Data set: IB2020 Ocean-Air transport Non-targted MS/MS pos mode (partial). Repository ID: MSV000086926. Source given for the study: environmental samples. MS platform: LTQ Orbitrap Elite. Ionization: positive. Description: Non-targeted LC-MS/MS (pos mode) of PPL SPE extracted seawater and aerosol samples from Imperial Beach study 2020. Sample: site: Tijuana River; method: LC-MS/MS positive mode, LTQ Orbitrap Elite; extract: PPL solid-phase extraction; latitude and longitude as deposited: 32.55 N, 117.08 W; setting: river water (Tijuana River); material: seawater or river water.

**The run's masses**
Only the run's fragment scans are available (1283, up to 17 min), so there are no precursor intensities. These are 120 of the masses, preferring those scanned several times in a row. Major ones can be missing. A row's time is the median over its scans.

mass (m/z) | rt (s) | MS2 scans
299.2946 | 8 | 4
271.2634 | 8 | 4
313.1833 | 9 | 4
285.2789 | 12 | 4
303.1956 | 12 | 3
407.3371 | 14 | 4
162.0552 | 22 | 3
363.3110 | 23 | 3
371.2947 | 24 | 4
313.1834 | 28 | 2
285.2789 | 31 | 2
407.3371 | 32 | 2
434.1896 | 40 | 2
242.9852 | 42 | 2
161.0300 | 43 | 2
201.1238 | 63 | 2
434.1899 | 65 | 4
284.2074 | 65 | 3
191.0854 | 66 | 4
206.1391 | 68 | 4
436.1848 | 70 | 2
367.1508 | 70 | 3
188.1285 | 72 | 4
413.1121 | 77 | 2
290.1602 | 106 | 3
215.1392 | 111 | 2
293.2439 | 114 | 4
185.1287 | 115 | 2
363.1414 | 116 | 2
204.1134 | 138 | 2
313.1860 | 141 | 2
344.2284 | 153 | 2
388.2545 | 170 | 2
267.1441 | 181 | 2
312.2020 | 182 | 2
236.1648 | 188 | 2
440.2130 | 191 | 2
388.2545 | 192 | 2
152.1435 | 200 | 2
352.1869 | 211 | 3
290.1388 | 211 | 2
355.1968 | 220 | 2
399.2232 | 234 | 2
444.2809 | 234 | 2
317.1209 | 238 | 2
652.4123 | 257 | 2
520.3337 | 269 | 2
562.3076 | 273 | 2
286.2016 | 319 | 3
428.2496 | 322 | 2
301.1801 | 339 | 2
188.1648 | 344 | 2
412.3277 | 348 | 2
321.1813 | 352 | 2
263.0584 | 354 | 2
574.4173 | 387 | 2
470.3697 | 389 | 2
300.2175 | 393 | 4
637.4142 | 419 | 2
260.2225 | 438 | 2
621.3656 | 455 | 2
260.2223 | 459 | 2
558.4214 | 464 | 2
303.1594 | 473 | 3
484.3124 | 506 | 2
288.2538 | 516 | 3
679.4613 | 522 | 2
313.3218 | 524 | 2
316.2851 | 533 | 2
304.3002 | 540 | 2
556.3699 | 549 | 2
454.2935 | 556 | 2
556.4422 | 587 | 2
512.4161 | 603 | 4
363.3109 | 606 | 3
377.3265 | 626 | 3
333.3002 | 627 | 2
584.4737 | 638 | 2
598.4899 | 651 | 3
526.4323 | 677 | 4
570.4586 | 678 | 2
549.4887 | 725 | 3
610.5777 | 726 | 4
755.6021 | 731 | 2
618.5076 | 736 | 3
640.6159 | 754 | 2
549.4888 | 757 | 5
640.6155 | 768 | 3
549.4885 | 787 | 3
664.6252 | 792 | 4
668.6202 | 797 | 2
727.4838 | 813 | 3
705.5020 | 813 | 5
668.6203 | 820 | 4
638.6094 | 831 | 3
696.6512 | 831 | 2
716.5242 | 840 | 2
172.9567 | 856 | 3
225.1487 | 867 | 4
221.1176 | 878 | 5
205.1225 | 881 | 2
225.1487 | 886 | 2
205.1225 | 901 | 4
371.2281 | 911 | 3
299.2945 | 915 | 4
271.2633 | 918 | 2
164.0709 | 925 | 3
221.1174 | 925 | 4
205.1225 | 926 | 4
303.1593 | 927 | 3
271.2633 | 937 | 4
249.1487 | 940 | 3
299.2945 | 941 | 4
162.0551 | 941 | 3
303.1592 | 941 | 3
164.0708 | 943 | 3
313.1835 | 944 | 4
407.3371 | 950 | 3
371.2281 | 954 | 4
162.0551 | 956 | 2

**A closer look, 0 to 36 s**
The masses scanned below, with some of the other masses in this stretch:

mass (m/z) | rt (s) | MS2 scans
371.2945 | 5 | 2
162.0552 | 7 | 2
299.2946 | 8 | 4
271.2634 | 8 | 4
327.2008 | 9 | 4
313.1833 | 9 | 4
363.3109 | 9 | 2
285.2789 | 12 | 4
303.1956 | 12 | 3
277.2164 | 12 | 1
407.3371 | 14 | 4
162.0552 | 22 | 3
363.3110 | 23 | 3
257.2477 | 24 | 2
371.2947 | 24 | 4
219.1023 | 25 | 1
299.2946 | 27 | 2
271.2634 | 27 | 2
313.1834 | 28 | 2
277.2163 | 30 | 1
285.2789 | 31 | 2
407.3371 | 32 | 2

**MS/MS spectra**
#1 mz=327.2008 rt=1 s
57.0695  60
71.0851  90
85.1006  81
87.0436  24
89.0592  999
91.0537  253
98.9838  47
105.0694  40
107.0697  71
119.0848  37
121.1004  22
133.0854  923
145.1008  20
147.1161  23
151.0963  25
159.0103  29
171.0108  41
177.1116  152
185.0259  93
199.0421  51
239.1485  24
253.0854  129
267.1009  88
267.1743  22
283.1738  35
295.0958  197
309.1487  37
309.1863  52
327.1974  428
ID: [M+H]+ of C14H30O8; probably heptaethylene glycol, OCCOCCOCCOCCOCCOCCOCCO or a near isomer. Estimated probability 0.82.
Ranked candidates for C14H30O8 [M+H]+: heptaethylene glycol, OCCOCCOCCOCCOCCOCCOCCO: 43%; none of these: 57%
Assigned peaks: 327.1974 precursor; 177.1116 C8H17O4+; 133.0854 C6H13O3+; 107.0697 C4H11O3+; 105.0694 C8H9+; 91.0537 C7H7+; 89.0592 C4H9O2+; 85.1006 C6H13+; 71.0851 C5H11+; 57.0695 C4H9+

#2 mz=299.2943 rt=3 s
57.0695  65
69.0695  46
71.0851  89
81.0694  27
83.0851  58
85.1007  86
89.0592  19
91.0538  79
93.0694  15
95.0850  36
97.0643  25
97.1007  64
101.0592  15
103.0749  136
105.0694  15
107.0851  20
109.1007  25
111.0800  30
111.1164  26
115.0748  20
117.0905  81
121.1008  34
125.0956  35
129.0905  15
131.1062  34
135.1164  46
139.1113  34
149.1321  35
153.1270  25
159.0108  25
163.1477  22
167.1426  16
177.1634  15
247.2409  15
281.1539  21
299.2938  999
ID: Tentatively Methyl stearate, CCCCCCCCCCCCCCCCCC(=O)OC or a related isomer (C19H38O2, [M+H]+). Estimated probability 0.51. Class: Fatty Acyls.
Ranked candidates for C19H38O2 [M+H]+: Methyl stearate, CCCCCCCCCCCCCCCCCC(=O)OC: 26%; none of these: 74%
Assigned peaks: 299.2938 precursor; 247.2409 C18H31+; 163.1477 C12H19+; 153.1270 C10H17O+; 149.1321 C11H17+; 139.1113 C9H15O+; 135.1164 C10H15+; 131.1062 C7H15O2+; 129.0905 C7H13O2+; 125.0956 C8H13O+; 121.1008 C9H13+; 117.0905 C6H13O2+; 115.0748 C6H11O2+; 111.1164 C8H15+; 111.0800 C7H11O+; 109.1007 C8H13+; 107.0851 C8H11+; 103.0749 C5H11O2+; 101.0592 C5H9O2+; 97.1007 C7H13+; 97.0643 C6H9O+; 95.0850 C7H11+; 93.0694 C7H9+; 85.1007 C6H13+; 83.0851 C6H11+; 81.0694 C6H9+; 71.0851 C5H11+; 69.0695 C5H9+; 57.0695 C4H9+

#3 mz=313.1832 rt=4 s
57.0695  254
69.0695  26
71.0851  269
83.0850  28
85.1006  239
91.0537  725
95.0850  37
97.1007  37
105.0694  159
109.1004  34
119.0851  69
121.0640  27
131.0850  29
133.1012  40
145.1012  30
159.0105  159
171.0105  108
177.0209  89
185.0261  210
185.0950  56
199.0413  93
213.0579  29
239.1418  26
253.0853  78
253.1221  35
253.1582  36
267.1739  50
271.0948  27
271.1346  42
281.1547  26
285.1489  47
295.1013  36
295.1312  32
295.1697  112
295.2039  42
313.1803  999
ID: Ion C17H29O3S+, likely [M+H]+ of C17H28O3S; structure open. Estimated probability 0.94. Class: Benzene and substituted derivatives.
Assigned peaks: 313.1803 precursor; 271.1346 C14H23O3S+; 213.0579 C10H13O3S+; 199.0413 C9H11O3S+; 185.0261 C8H9O3S+; 171.0105 C7H7O3S+; 159.0105 C6H7O3S+; 145.1012 C11H13+; 133.1012 C10H13+; 131.0850 C10H11+; 119.0851 C9H11+; 109.1004 C8H13+; 105.0694 C8H9+; 97.1007 C7H13+; 95.0850 C7H11+; 91.0537 C7H7+; 85.1006 C6H13+; 71.0851 C5H11+; 57.0695 C4H9+

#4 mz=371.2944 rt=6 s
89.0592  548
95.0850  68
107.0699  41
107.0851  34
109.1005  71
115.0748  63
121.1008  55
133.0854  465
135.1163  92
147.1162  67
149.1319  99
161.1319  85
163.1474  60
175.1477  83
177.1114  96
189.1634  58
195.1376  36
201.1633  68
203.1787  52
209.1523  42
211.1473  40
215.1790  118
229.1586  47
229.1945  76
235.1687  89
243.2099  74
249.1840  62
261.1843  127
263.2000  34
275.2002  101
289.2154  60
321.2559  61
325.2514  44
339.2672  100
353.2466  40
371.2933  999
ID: [M+H-2H2O]+ of C25H42O4; probably Methyl Deoxycholate, COC(=O)CCC(C)C1CCC2C3CCC4CC(O)CCC4(C)C3CC(O)C12C or a near isomer. Estimated probability 0.74. Class: Steroids and steroid derivatives.
Ranked candidates for C25H42O4 [M+H-2H2O]+: Methyl Deoxycholate, COC(=O)CCC(C)C1CCC2C3CCC4CC(O)CCC4(C)C3CC(O)C12C: 12%; COC(=O)CCC(C)C1CCC2C3C(O)CC4CC(O)CCC4(C)C3CCC12C: 4%; none of these: 84%
Assigned peaks: 371.2933 precursor; 339.2672 C24H35O+; 325.2514 C23H33O+; 321.2559 C24H33+; 289.2154 C19H29O2+; 275.2002 C18H27O2+; 263.2000 C17H27O2+; 261.1843 C17H25O2+; 249.1840 C16H25O2+; 243.2099 C18H27+; 235.1687 C15H23O2+; 229.1945 C17H25+; 229.1586 C16H21O+; 215.1790 C16H23+; 211.1473 C16H19+; 209.1523 C13H21O2+; 203.1787 C15H23+; 201.1633 C15H21+; 195.1376 C12H19O2+; 189.1634 C14H21+; 175.1477 C13H19+; 163.1474 C12H19+; 161.1319 C12H17+; 149.1319 C11H17+; 147.1162 C11H15+; 135.1163 C10H15+; 121.1008 C9H13+; 115.0748 C6H11O2+; 109.1005 C8H13+; 107.0851 C8H11+; 95.0850 C7H11+

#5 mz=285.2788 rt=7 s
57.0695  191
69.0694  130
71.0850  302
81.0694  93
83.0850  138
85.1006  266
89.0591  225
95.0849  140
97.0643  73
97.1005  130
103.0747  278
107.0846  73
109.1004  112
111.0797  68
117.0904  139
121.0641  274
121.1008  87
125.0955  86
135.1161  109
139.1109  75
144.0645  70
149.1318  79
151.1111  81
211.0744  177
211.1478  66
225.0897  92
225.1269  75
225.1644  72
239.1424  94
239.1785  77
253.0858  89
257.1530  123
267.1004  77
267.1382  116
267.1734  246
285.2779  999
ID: Ion C18H37O2+, likely [M+H]+ of C18H36O2; structure open. Estimated probability 0.97. Class: Fatty Acyls.
Assigned peaks: 285.2779 precursor; 149.1318 C11H17+; 139.1109 C9H15O+; 135.1161 C10H15+; 125.0955 C8H13O+; 121.1008 C9H13+; 117.0904 C6H13O2+; 111.0797 C7H11O+; 109.1004 C8H13+; 107.0846 C8H11+; 103.0747 C5H11O2+; 97.1005 C7H13+; 97.0643 C6H9O+; 95.0849 C7H11+; 85.1006 C6H13+; 83.0850 C6H11+; 81.0694 C6H9+; 71.0850 C5H11+; 69.0694 C5H9+; 57.0695 C4H9+

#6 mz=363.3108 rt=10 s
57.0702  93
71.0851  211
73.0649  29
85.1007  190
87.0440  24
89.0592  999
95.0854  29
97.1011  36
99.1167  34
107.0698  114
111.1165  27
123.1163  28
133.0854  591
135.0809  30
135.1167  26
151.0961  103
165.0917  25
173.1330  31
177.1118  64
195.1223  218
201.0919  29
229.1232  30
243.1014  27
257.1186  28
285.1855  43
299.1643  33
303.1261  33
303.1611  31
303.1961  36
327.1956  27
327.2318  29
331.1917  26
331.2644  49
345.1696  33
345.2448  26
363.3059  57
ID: [M+H]+ of C20H42O5: 3,6,9,12-Tetraoxatetracosan-1-ol, CCCCCCCCCCCCOCCOCCOCCOCCO, or an isomer much like it. Estimated probability 0.90. Class: Organooxygen compounds.
Ranked candidates for C20H42O5 [M+H]+: 3,6,9,12-Tetraoxatetracosan-1-ol, CCCCCCCCCCCCOCCOCCOCCOCCO: 43%; none of these: 57%
Assigned peaks: 363.3059 precursor; 195.1223 C8H19O5+; 151.0961 C6H15O4+; 107.0698 C4H11O3+; 85.1007 C6H13+; 71.0851 C5H11+; 57.0702 C4H9+

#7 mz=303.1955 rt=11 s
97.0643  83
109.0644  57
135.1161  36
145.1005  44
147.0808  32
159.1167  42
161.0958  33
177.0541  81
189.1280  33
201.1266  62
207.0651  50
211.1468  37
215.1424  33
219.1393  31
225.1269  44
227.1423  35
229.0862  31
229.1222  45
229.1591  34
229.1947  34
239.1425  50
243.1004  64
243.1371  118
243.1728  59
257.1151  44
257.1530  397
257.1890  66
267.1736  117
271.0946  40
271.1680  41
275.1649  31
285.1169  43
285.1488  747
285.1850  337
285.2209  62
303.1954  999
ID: The ion is C19H27O3+.

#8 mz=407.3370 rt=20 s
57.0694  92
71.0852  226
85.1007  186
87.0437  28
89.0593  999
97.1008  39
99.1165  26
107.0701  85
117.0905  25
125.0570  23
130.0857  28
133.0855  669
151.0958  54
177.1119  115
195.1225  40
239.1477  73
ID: Level 2: Laureth-5 | C22H46O6 | [M+H]+ | CCCCCCCCCCCCOCCOCCOCCOCCOCCO Branching and double-bond position are not determined by this spectrum. Class: Organic oxygen compounds > Organooxygen compounds.
Assigned peaks: 239.1477 C10H23O6+; 195.1225 C8H19O5+; 151.0958 C6H15O4+; 117.0905 C6H13O2+; 99.1165 C7H15+; 97.1008 C7H13+; 87.0437 C4H7O2+; 85.1007 C6H13+; 71.0852 C5H11+; 57.0694 C4H9+

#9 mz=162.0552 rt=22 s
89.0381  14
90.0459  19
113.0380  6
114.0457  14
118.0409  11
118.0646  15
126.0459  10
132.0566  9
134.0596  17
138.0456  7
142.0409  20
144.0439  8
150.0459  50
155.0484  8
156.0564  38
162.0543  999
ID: The ion is C9H8NO2+.

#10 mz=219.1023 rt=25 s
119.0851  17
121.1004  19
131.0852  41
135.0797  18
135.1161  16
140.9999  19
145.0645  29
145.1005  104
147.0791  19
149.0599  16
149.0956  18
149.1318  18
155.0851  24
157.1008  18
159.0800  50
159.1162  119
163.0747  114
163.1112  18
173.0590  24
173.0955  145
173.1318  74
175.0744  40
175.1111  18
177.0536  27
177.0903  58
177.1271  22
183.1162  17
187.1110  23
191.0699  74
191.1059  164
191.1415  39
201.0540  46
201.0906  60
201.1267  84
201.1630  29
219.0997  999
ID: The ion is C13H15O3+. Estimated probability 1.00.
Ranked candidates for C13H16O4 [M+H-H2O]+: Ibuprofen carboxy acid, CC(Cc1ccc(C(C)C(=O)O)cc1)C(=O)O: 15%; none of these: 85%
Assigned peaks: 219.0997 precursor; 201.0906 C13H13O2+; 191.1059 C12H15O2+; 191.0699 C11H11O3+; 177.0903 C11H13O2+; 177.0536 C10H9O3+; 175.1111 C12H15O+; 175.0744 C11H11O2+; 173.0955 C12H13O+; 173.0590 C11H9O2+; 163.1112 C11H15O+; 163.0747 C10H11O2+; 159.0800 C11H11O+; 157.1008 C12H13+; 155.0851 C12H11+; 149.0956 C10H13O+; 149.0599 C9H9O2+; 147.0791 C10H11O+; 145.1005 C11H13+; 145.0645 C10H9O+; 135.1161 C10H15+; 135.0797 C9H11O+; 131.0852 C10H11+; 121.1004 C9H13+; 119.0851 C9H11+

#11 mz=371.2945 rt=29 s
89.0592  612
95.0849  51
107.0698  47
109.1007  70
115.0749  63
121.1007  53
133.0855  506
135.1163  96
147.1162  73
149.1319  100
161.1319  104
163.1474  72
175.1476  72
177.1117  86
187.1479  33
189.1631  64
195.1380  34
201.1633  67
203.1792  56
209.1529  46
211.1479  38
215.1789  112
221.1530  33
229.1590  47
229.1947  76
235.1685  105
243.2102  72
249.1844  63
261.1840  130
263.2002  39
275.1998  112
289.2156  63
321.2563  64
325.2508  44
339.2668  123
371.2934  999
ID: [M+H-2H2O]+ of C25H42O4; probably Methyl Deoxycholate, COC(=O)CCC(C)C1CCC2C3CCC4CC(O)CCC4(C)C3CC(O)C12C or a near isomer. Estimated probability 0.74. Class: Steroids and steroid derivatives.
Ranked candidates for C25H42O4 [M+H-2H2O]+: Methyl Deoxycholate, COC(=O)CCC(C)C1CCC2C3CCC4CC(O)CCC4(C)C3CC(O)C12C: 12%; COC(=O)CCC(C)C1CCC2C3C(O)CC4CC(O)CCC4(C)C3CCC12C: 4%; none of these: 84%
Assigned peaks: 371.2934 precursor; 339.2668 C24H35O+; 325.2508 C23H33O+; 321.2563 C24H33+; 289.2156 C19H29O2+; 275.1998 C18H27O2+; 263.2002 C17H27O2+; 261.1840 C17H25O2+; 249.1844 C16H25O2+; 243.2102 C18H27+; 235.1685 C15H23O2+; 229.1947 C17H25+; 221.1530 C14H21O2+; 215.1789 C16H23+; 211.1479 C16H19+; 209.1529 C13H21O2+; 203.1792 C15H23+; 201.1633 C15H21+; 195.1380 C12H19O2+; 189.1631 C14H21+; 187.1479 C14H19+; 175.1476 C13H19+; 163.1474 C12H19+; 161.1319 C12H17+; 149.1319 C11H17+; 147.1162 C11H15+; 135.1163 C10H15+; 121.1007 C9H13+; 115.0749 C6H11O2+; 109.1007 C8H13+; 95.0849 C7H11+

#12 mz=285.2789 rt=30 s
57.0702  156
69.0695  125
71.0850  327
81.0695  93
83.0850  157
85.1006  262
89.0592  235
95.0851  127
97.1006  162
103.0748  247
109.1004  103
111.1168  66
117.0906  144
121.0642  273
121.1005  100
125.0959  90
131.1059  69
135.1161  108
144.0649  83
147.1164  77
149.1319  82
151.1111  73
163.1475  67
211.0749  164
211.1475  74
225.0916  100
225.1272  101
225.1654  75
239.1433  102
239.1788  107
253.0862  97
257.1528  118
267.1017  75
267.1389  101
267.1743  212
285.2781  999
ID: Ion C18H37O2+, likely [M+H]+ of C18H36O2; structure open. Estimated probability 0.97. Class: Fatty Acyls.
Assigned peaks: 285.2781 precursor; 149.1319 C11H17+; 135.1161 C10H15+; 131.1059 C7H15O2+; 125.0959 C8H13O+; 121.1005 C9H13+; 117.0906 C6H13O2+; 111.1168 C8H15+; 109.1004 C8H13+; 103.0748 C5H11O2+; 97.1006 C7H13+; 95.0851 C7H11+; 85.1006 C6H13+; 83.0850 C6H11+; 81.0695 C6H9+; 71.0850 C5H11+; 69.0695 C5H9+; 57.0702 C4H9+

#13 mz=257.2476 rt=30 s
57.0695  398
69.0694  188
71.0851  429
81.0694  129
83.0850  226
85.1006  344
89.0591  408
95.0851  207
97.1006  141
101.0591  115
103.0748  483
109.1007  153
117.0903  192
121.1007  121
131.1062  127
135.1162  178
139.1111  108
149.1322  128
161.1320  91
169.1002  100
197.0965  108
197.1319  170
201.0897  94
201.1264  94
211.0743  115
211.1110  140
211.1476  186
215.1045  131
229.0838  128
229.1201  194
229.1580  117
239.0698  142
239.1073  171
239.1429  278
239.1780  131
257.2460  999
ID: The ion is C16H33O2+. Estimated probability 1.00. Class: Fatty Acyls.
Assigned peaks: 257.2460 precursor; 139.1111 C9H15O+; 135.1162 C10H15+; 131.1062 C7H15O2+; 121.1007 C9H13+; 117.0903 C6H13O2+; 109.1007 C8H13+; 103.0748 C5H11O2+; 101.0591 C5H9O2+; 97.1006 C7H13+; 95.0851 C7H11+; 85.1006 C6H13+; 83.0850 C6H11+; 81.0694 C6H9+; 71.0851 C5H11+; 69.0694 C5H9+; 57.0695 C4H9+

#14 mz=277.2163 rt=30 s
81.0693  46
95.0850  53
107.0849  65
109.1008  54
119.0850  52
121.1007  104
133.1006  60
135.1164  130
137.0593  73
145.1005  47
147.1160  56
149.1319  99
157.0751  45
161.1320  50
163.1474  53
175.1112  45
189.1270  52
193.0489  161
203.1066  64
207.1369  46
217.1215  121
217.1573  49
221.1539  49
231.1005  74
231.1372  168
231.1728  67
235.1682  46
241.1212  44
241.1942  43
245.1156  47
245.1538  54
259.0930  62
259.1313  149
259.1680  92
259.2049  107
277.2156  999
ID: The ion is C18H29O2+. Estimated probability 0.97.
Assigned peaks: 277.2156 precursor; 259.2049 C18H27O+; 241.1942 C18H25+; 235.1682 C15H23O2+; 231.1728 C16H23O+; 217.1573 C15H21O+; 207.1369 C13H19O2+; 189.1270 C13H17O+; 175.1112 C12H15O+; 163.1474 C12H19+; 161.1320 C12H17+; 149.1319 C11H17+; 147.1160 C11H15+; 145.1005 C11H13+; 137.0593 C8H9O2+; 135.1164 C10H15+; 133.1006 C10H13+; 121.1007 C9H13+; 119.0850 C9H11+; 109.1008 C8H13+; 107.0849 C8H11+; 95.0850 C7H11+; 81.0693 C6H9+

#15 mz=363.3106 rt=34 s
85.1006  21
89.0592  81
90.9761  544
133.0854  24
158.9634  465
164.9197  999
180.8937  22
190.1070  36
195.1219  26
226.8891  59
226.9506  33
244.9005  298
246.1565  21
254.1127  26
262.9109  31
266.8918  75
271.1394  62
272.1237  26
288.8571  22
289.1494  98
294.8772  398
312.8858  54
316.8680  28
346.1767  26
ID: The ion is C20H43O5+. This scan alone may not settle the call. Some main peaks are unassigned, so the spectrum may be mixed.

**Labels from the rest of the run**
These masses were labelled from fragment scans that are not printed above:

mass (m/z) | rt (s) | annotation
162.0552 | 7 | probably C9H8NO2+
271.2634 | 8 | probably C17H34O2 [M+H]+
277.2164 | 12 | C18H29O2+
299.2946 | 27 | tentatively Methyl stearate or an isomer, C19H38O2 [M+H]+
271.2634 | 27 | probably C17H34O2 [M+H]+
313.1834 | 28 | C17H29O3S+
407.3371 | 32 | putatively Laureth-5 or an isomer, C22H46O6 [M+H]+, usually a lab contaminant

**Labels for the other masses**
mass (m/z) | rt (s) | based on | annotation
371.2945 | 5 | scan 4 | likely Methyl Deoxycholate or an isomer, C25H42O4 [M+H-2H2O]+
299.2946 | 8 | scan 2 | tentatively Methyl stearate or an isomer, C19H38O2 [M+H]+
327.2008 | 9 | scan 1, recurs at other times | likely heptaethylene glycol or an isomer, C14H30O8 [M+H]+, usually a lab contaminant (perhaps background, or a peak's tail)
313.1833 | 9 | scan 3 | probably C17H28O3S [M+H]+
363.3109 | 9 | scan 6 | 3,6,9,12-Tetraoxatetracosan-1-ol or an isomer, C20H42O5 [M+H]+, usually a lab contaminant
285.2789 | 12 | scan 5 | probably C18H36O2 [M+H]+
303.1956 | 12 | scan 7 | probably C19H27O3+
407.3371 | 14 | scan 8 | putatively Laureth-5 or an isomer, C22H46O6 [M+H]+, usually a lab contaminant
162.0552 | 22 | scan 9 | probably C9H8NO2+
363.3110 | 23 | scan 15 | probably C20H43O5+ (the spectrum may be mixed)
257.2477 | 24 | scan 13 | C16H33O2+
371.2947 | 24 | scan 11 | likely Methyl Deoxycholate or an isomer, C25H42O4 [M+H-2H2O]+
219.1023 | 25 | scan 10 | C13H15O3+
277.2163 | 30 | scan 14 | C18H29O2+
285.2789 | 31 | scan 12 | probably C18H36O2 [M+H]+